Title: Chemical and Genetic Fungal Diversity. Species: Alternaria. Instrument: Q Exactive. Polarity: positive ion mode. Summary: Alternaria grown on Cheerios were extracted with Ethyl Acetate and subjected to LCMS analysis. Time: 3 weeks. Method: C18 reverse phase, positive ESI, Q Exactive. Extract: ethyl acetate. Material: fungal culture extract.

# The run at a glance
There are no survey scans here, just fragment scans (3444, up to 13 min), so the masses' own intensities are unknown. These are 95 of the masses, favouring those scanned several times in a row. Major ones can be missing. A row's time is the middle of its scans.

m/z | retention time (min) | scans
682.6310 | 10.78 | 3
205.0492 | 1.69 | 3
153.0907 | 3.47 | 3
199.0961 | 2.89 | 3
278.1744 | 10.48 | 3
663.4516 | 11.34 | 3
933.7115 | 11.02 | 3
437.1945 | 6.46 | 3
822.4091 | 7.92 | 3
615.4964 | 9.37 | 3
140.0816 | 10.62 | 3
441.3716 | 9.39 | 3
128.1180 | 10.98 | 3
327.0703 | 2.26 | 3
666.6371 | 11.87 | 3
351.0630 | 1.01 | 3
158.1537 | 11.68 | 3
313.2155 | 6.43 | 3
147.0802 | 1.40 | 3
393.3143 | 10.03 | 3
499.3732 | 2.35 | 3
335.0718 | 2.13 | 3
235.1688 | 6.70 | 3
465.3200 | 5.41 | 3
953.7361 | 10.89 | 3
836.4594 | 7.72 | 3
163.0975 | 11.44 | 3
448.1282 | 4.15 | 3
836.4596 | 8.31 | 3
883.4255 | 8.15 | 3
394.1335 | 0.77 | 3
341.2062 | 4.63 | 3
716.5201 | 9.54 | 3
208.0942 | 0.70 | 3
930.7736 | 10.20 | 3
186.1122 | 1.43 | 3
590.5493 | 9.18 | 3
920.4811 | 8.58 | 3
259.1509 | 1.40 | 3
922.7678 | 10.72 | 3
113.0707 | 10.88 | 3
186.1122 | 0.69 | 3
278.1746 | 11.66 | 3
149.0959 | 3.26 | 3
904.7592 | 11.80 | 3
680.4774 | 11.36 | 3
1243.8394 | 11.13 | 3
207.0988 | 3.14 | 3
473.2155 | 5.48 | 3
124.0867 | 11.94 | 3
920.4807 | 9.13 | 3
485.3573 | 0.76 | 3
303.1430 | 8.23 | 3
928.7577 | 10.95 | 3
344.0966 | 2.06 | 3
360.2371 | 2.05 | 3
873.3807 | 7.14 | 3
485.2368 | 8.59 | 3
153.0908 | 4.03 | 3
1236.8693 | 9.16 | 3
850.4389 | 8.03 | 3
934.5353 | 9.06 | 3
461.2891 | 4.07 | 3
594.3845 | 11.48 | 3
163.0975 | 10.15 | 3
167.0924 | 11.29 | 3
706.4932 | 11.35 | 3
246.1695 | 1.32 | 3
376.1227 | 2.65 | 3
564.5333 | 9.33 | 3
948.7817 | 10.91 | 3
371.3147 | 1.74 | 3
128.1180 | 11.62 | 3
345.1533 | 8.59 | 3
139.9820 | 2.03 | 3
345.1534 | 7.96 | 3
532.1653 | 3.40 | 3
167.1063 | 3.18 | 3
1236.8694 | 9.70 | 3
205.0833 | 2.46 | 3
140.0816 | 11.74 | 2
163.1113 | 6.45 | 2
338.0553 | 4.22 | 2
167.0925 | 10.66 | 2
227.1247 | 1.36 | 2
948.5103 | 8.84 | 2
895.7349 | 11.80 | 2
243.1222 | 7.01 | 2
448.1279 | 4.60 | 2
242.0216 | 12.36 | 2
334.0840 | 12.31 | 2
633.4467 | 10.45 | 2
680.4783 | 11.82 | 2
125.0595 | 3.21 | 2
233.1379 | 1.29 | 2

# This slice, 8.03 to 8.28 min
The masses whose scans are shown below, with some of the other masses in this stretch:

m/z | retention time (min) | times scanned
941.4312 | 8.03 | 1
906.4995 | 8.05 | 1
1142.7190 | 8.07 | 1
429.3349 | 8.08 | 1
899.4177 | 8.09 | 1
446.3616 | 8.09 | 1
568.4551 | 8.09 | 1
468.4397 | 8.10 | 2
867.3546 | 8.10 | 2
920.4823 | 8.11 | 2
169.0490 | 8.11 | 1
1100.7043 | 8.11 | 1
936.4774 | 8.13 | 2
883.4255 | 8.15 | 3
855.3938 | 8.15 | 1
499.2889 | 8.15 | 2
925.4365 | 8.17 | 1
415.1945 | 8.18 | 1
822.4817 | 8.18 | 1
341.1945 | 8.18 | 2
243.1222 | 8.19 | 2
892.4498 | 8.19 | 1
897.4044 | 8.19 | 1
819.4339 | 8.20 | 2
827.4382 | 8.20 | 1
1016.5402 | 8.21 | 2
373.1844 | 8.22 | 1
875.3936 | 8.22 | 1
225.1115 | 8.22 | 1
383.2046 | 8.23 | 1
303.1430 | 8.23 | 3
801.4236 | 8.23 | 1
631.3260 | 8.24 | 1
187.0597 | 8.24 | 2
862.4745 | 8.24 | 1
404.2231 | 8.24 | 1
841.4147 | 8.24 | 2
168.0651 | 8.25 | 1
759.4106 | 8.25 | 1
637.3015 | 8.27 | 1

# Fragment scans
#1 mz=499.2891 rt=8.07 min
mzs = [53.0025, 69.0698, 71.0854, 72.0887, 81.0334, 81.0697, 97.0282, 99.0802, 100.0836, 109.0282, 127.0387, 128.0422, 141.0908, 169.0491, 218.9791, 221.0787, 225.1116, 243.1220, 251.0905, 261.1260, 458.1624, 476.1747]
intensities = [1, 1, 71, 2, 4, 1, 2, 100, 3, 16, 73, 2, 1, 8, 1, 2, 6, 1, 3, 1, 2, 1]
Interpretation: Best ion formula, uncertain: C26H43O9+. Likely class: Saccharolipids.
Chance of each structure for C26H44O10 [M+H-H2O]+: CCC(C)CC(=O)OC1C(O)OC(COC(C)=O)C(OC(=O)CC(C)CC)C1OC(=O)CC(C)CC, p=0.20; CCCCCC(=O)OC1C(O)OC(COC(C)=O)C(OC(=O)CCCCC)C1OC(=O)CCCCC, p=0.10; none of these, p=0.70
Peaks: 225.1116 = C12H17O4+; 169.0491 = C8H9O4+; 127.0387 = C6H7O3+; 109.0282 = C6H5O2+; 99.0802 = C6H11O+; 81.0334 = C5H5O+; 71.0854 = C5H11+

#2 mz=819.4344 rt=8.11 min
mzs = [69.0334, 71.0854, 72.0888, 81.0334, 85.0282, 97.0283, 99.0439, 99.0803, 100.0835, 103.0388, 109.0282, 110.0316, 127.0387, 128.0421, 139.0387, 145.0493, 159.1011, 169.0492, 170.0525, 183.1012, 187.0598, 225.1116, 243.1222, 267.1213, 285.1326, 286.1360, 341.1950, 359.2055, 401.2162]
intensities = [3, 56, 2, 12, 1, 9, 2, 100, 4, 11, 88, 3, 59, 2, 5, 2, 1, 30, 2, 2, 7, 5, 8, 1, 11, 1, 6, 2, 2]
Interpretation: Fragments with one fitting formula: 169.0492 C8H9O4+, 139.0387 C7H7O3+, 127.0387 C6H7O3+, 109.0282 C6H5O2+, 103.0388 C4H7O3+, 99.0803 C6H11O+, 97.0283 C5H5O2+, 81.0334 C5H5O+, 71.0854 C5H11+. Formula: undetermined. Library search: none.

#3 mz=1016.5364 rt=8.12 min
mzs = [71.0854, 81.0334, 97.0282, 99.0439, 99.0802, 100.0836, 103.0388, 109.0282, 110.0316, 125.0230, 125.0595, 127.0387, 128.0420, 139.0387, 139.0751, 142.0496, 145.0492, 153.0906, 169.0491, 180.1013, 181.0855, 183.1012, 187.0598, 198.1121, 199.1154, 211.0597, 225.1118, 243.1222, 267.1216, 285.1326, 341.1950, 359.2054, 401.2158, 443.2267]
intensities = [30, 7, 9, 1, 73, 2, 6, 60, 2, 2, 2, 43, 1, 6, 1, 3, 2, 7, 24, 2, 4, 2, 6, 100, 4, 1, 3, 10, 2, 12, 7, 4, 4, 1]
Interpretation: Fragments with one fitting formula: 169.0491 C8H9O4+, 139.0387 C7H7O3+, 127.0387 C6H7O3+, 109.0282 C6H5O2+, 103.0388 C4H7O3+, 99.0802 C6H11O+, 97.0282 C5H5O2+, 81.0334 C5H5O+, 71.0854 C5H11+. Formula: undetermined. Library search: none.

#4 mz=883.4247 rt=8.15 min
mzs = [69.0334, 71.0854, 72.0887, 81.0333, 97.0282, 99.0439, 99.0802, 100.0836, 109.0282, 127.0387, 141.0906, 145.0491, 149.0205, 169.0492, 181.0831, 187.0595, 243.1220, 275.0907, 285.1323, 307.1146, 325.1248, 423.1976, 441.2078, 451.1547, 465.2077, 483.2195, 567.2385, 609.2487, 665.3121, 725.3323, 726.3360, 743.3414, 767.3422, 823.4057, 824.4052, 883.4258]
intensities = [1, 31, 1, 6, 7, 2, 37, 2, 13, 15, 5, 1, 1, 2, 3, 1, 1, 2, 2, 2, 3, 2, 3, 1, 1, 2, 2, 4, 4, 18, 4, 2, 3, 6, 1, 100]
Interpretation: Best ion formula, uncertain: C42H68NaO18+. This scan alone may not settle the call.
Peaks: 883.4258 = C42H68NaO18+ precursor; 823.4057 = C40H64NaO16+; 767.3422 = C36H56NaO16+; 725.3323 = C34H54NaO15+; 665.3121 = C32H50NaO13+; 609.2487 = C28H42NaO13+; 567.2385 = C26H40NaO12+; 483.2195 = C22H36NaO10+; 451.1547 = C29H23O5+; 441.2078 = C20H34NaO9+; 423.1976 = C20H32NaO8+; 325.1248 = C14H22NaO7+; 307.1146 = C14H20NaO6+; 285.1323 = C14H21O6+; 275.0907 = C15H15O5+; 181.0831 = C8H14NaO3+; 169.0492 = C8H9O4+; 141.0906 = C8H13O2+; 127.0387 = C6H7O3+; 109.0282 = C6H5O2+; 99.0802 = C6H11O+; 99.0439 = C5H7O2+; 97.0282 = C5H5O2+; 81.0333 = C5H5O+; 71.0854 = C5H11+

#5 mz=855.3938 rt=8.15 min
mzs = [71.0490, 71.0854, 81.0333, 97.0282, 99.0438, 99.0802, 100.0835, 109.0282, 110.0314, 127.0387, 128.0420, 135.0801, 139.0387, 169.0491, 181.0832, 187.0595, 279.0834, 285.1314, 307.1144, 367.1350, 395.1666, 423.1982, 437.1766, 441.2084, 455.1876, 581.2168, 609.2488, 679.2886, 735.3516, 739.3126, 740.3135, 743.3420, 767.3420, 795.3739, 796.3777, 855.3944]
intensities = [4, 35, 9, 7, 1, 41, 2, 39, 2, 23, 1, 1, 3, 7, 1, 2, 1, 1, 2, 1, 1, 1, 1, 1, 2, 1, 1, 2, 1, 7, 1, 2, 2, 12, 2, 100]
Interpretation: Precursor loses C2H4O2 to 795.3739. Fragments with one fitting formula: 139.0387 C7H7O3+, 127.0387 C6H7O3+, 109.0282 C6H5O2+, 99.0802 C6H11O+, 97.0282 C5H5O2+, 81.0333 C5H5O+, 71.0854 C5H11+, 71.0490 C4H7O+. Formula: undetermined. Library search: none.

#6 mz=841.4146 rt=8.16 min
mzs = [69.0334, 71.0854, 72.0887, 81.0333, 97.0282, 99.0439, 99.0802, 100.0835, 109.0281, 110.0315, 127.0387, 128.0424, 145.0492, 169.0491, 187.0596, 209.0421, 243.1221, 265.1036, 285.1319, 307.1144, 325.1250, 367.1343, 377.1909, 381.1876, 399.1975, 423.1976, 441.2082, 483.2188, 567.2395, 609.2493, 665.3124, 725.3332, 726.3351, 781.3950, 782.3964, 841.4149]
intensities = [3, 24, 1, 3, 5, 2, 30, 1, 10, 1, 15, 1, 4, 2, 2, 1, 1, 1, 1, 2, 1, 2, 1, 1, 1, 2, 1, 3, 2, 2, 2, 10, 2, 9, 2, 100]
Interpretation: Best ion formula, uncertain: C40H66NaO17+.
Peaks: 841.4149 = C40H66NaO17+ precursor; 781.3950 = C38H62NaO15+; 725.3332 = C34H54NaO15+; 665.3124 = C32H50NaO13+; 609.2493 = C28H42NaO13+; 567.2395 = C26H40NaO12+; 483.2188 = C22H36NaO10+; 441.2082 = C20H34NaO9+; 423.1976 = C20H32NaO8+; 381.1876 = C18H30NaO7+; 367.1343 = C16H24NaO8+; 307.1144 = C14H20NaO6+; 243.1221 = C12H19O5+; 187.0596 = C8H11O5+; 169.0491 = C8H9O4+; 145.0492 = C6H9O4+; 127.0387 = C6H7O3+; 109.0281 = C6H5O2+; 99.0802 = C6H11O+; 99.0439 = C5H7O2+; 97.0282 = C5H5O2+; 81.0333 = C5H5O+; 71.0854 = C5H11+; 69.0334 = C4H5O+

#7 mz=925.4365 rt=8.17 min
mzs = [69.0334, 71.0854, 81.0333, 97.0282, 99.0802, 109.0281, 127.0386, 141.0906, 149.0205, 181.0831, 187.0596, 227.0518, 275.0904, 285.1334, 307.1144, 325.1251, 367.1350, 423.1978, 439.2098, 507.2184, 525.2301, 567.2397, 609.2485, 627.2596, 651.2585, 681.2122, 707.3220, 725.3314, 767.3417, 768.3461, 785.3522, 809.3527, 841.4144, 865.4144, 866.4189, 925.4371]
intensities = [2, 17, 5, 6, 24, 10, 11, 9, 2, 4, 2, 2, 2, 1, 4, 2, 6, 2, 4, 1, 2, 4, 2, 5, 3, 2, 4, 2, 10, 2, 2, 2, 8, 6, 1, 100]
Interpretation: Best ion formula, uncertain: C44H70NaO19+.
Peaks: 925.4371 = C44H70NaO19+ precursor; 865.4144 = C42H66NaO17+; 841.4144 = C40H66NaO17+; 809.3527 = C38H58NaO17+; 785.3522 = C36H58NaO17+; 767.3417 = C36H56NaO16+; 725.3314 = C34H54NaO15+; 707.3220 = C34H52NaO14+; 627.2596 = C28H44NaO14+; 609.2485 = C28H42NaO13+; 567.2397 = C26H40NaO12+; 507.2184 = C24H36NaO10+; 423.1978 = C20H32NaO8+; 367.1350 = C16H24NaO8+; 325.1251 = C14H22NaO7+; 307.1144 = C14H20NaO6+; 285.1334 = C14H21O6+; 275.0904 = C15H15O5+; 227.0518 = C8H12NaO6+; 187.0596 = C8H11O5+; 181.0831 = C8H14NaO3+; 149.0205 = C6H6NaO3+; 141.0906 = C8H13O2+; 127.0386 = C6H7O3+; 109.0281 = C6H5O2+; 99.0802 = C6H11O+; 97.0282 = C5H5O2+; 81.0333 = C5H5O+; 71.0854 = C5H11+; 69.0334 = C4H5O+

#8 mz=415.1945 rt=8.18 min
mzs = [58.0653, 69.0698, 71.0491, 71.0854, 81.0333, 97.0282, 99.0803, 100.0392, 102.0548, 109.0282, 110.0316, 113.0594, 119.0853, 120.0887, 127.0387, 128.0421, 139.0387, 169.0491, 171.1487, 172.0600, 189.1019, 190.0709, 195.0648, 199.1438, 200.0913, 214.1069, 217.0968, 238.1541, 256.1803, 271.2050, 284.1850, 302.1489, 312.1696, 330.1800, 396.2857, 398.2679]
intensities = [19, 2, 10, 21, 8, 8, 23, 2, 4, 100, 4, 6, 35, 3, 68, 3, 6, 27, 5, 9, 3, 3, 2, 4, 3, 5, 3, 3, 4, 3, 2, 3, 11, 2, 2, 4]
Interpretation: Fragments with one fitting formula: 169.0491 C8H9O4+, 139.0387 C7H7O3+, 127.0387 C6H7O3+, 119.0853 C9H11+, 113.0594 C6H9O2+, 109.0282 C6H5O2+, 99.0803 C6H11O+, 97.0282 C5H5O2+, 81.0333 C5H5O+, 71.0854 C5H11+, 71.0491 C4H7O+, 58.0653 C3H8N+. Formula: undetermined. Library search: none.

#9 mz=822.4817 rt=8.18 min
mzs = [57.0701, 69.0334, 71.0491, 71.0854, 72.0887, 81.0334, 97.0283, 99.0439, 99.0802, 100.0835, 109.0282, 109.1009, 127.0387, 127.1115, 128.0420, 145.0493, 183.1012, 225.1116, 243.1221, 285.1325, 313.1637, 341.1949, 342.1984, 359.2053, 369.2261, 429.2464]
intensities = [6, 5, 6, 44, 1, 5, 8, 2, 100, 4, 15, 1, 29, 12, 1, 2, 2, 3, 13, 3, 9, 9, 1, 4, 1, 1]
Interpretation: Fragments with one fitting formula: 127.1115 C8H15O+, 127.0387 C6H7O3+, 109.0282 C6H5O2+, 99.0802 C6H11O+, 97.0283 C5H5O2+, 71.0854 C5H11+, 71.0491 C4H7O+, 69.0334 C4H5O+, 57.0701 C4H9+. Formula: undetermined. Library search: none.

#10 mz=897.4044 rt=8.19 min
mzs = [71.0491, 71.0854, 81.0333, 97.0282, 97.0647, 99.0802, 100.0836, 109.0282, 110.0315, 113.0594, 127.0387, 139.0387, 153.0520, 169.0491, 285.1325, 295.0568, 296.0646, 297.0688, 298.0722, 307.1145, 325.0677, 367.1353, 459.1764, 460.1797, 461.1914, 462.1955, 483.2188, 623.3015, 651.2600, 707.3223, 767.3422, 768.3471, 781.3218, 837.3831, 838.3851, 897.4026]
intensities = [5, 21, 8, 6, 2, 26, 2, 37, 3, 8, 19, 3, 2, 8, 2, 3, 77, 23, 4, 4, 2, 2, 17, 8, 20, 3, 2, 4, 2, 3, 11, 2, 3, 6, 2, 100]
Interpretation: Fragments with one fitting formula: 127.0387 C6H7O3+, 113.0594 C6H9O2+, 109.0282 C6H5O2+, 99.0802 C6H11O+, 97.0282 C5H5O2+, 81.0333 C5H5O+, 71.0854 C5H11+, 71.0491 C4H7O+. Formula: undetermined. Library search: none.

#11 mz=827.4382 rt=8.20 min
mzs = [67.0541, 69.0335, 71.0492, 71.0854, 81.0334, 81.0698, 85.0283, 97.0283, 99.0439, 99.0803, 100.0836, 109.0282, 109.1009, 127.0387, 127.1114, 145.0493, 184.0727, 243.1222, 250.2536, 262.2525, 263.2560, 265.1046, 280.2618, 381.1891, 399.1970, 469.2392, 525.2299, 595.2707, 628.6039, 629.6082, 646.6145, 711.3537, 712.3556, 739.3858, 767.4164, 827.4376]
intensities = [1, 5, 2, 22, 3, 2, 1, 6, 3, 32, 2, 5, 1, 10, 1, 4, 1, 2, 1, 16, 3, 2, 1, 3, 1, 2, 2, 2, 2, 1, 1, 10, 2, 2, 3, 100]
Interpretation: Fragments with one fitting formula: 145.0493 C6H9O4+, 127.0387 C6H7O3+, 109.0282 C6H5O2+, 99.0803 C6H11O+, 99.0439 C5H7O2+, 97.0283 C5H5O2+, 81.0698 C6H9+, 81.0334 C5H5O+, 71.0854 C5H11+, 69.0335 C4H5O+. Formula: undetermined. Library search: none.

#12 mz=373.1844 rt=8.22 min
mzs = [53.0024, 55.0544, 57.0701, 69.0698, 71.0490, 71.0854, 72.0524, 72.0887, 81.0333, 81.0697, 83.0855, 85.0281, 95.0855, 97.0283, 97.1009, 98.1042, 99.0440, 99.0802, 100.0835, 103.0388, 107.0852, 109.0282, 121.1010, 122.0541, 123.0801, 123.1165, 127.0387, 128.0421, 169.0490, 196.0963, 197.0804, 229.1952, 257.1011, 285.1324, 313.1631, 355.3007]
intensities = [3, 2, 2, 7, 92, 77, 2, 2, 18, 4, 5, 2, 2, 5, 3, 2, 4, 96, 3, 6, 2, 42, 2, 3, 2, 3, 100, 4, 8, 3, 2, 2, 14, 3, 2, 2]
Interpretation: Best ion formula, uncertain: C18H29O8+.
Peaks: 257.1011 = C12H17O6+; 169.0490 = C8H9O4+; 127.0387 = C6H7O3+; 109.0282 = C6H5O2+; 103.0388 = C4H7O3+; 99.0802 = C6H11O+; 99.0440 = C5H7O2+; 97.0283 = C5H5O2+; 83.0855 = C6H11+; 81.0333 = C5H5O+; 71.0854 = C5H11+; 71.0490 = C4H7O+; 69.0698 = C5H9+

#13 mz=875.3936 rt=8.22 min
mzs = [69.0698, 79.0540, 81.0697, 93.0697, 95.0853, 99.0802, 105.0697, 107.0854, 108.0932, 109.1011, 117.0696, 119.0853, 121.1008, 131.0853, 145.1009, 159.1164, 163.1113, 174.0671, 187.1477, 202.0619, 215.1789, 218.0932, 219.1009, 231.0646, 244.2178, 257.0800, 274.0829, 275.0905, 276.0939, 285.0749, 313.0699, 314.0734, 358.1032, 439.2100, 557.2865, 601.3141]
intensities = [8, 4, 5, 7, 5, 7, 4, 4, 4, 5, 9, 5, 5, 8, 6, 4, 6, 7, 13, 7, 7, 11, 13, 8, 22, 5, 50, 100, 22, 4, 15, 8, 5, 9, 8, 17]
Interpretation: Fragments with one fitting formula: 163.1113 C11H15O+, 145.1009 C11H13+, 131.0853 C10H11+, 119.0853 C9H11+, 117.0696 C9H9+, 109.1011 C8H13+, 99.0802 C6H11O+, 93.0697 C7H9+, 81.0697 C6H9+, 69.0698 C5H9+. Formula: undetermined. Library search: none.

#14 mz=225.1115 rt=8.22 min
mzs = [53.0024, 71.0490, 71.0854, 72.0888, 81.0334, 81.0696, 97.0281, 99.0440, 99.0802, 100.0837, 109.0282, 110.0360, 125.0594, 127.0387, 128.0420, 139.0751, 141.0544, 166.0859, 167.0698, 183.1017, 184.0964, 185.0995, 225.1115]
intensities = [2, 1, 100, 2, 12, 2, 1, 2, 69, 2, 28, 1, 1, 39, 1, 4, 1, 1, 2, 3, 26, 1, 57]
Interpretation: Likely formula C12H16O4 ([M+H]+, ion C12H17O4+).
Peaks: 225.1115 = C12H17O4+ precursor; 127.0387 = C6H7O3+; 109.0282 = C6H5O2+; 99.0802 = C6H11O+; 81.0334 = C5H5O+; 71.0854 = C5H11+

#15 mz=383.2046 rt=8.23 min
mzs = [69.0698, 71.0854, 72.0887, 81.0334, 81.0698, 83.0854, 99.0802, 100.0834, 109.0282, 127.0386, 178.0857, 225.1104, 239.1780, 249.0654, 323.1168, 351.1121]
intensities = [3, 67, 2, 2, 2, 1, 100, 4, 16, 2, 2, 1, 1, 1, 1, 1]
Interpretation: Fragments with one fitting formula: 109.0282 C6H5O2+, 99.0802 C6H11O+, 71.0854 C5H11+. Formula candidates: C20H31O7+, score 0.13. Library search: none.

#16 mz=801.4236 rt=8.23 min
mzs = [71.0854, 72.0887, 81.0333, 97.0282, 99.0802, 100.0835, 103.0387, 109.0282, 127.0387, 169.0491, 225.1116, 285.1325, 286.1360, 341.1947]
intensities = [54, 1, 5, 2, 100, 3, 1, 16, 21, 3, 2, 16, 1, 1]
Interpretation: Best ion formula, uncertain: C40H65O16+.
Peaks: 285.1325 = C14H21O6+; 127.0387 = C6H7O3+; 109.0282 = C6H5O2+; 99.0802 = C6H11O+; 81.0333 = C5H5O+; 71.0854 = C5H11+

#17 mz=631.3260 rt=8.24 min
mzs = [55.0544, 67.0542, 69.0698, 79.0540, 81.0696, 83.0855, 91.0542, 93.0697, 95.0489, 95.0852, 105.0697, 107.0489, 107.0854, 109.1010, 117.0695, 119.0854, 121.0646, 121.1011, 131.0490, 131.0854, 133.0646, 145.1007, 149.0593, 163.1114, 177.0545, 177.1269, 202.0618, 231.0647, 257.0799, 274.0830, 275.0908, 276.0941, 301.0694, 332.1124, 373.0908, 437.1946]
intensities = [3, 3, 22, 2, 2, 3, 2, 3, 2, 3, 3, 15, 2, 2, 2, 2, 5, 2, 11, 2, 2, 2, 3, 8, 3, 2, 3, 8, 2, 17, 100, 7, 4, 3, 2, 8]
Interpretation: Fragments with one fitting formula: 163.1114 C11H15O+, 107.0489 C7H7O+, 69.0698 C5H9+. Formula candidates: C38H47O8+, score 0.43. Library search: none.

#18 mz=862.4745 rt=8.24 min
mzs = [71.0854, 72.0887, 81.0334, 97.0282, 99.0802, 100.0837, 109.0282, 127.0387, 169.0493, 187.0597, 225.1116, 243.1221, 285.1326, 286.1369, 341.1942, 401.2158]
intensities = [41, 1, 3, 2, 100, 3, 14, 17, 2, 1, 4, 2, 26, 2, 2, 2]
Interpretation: Best ion formula, uncertain: C42H72NO17+.
Peaks: 285.1326 = C14H21O6+; 127.0387 = C6H7O3+; 109.0282 = C6H5O2+; 99.0802 = C6H11O+; 71.0854 = C5H11+

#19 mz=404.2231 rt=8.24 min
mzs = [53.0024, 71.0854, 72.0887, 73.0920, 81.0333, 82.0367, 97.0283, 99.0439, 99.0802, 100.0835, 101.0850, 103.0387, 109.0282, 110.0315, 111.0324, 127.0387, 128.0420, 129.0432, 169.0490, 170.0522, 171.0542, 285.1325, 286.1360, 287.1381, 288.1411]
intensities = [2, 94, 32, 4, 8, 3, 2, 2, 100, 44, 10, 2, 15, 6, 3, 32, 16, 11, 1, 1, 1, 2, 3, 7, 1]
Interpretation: Fragments with one fitting formula: 127.0387 C6H7O3+, 109.0282 C6H5O2+, 99.0802 C6H11O+, 81.0333 C5H5O+, 71.0854 C5H11+. Formula: undetermined. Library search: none.

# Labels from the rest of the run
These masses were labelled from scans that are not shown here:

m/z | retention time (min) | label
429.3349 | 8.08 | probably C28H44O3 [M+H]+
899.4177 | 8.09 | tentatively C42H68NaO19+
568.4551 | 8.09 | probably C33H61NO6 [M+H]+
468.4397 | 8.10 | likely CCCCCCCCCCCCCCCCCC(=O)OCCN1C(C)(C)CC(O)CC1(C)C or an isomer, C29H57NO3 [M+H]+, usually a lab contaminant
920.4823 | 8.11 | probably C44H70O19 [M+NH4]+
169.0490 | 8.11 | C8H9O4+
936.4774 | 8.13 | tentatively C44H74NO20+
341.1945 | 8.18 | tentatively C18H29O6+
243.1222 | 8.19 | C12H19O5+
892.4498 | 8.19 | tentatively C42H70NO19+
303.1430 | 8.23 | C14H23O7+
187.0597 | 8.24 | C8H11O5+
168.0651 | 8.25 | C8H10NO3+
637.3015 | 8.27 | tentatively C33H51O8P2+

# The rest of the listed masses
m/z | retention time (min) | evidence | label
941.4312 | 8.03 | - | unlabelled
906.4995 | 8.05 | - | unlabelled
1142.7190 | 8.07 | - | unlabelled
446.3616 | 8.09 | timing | probably [M+NH4]+ of the molecule that gives 429.3349 (C28H44O3)
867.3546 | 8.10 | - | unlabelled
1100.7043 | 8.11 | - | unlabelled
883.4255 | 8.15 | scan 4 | tentatively C42H68NaO18+
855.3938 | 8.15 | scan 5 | unlabelled
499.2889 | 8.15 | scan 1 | tentatively C26H43O9+
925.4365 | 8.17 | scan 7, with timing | probably [M+Na]+ of the molecule that gives 920.4823 (C44H70O19)
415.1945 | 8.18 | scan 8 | unlabelled
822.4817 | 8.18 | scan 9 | unlabelled
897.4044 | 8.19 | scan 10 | unlabelled
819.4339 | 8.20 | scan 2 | unlabelled
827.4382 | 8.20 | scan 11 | unlabelled
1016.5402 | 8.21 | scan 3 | unlabelled
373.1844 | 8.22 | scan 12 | tentatively C18H29O8+
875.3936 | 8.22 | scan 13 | unlabelled
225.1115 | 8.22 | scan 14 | probably C12H16O4 [M+H]+
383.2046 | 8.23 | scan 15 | unlabelled
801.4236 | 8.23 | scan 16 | tentatively C40H65O16+
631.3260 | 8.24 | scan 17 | unlabelled
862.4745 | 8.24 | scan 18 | tentatively C42H72NO17+
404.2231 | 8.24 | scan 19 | unlabelled
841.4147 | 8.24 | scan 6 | tentatively C40H66NaO17+
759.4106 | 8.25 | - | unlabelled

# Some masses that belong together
- At 8.08 min, 2 masses probably come from one molecule, C28H44O3: 429.3349 [M+H]+ and 446.3616 [M+NH4]+.
- At 8.11 min, 2 masses probably come from one molecule, C44H70O19: 920.4823 [M+NH4]+ and 925.4365 [M+Na]+.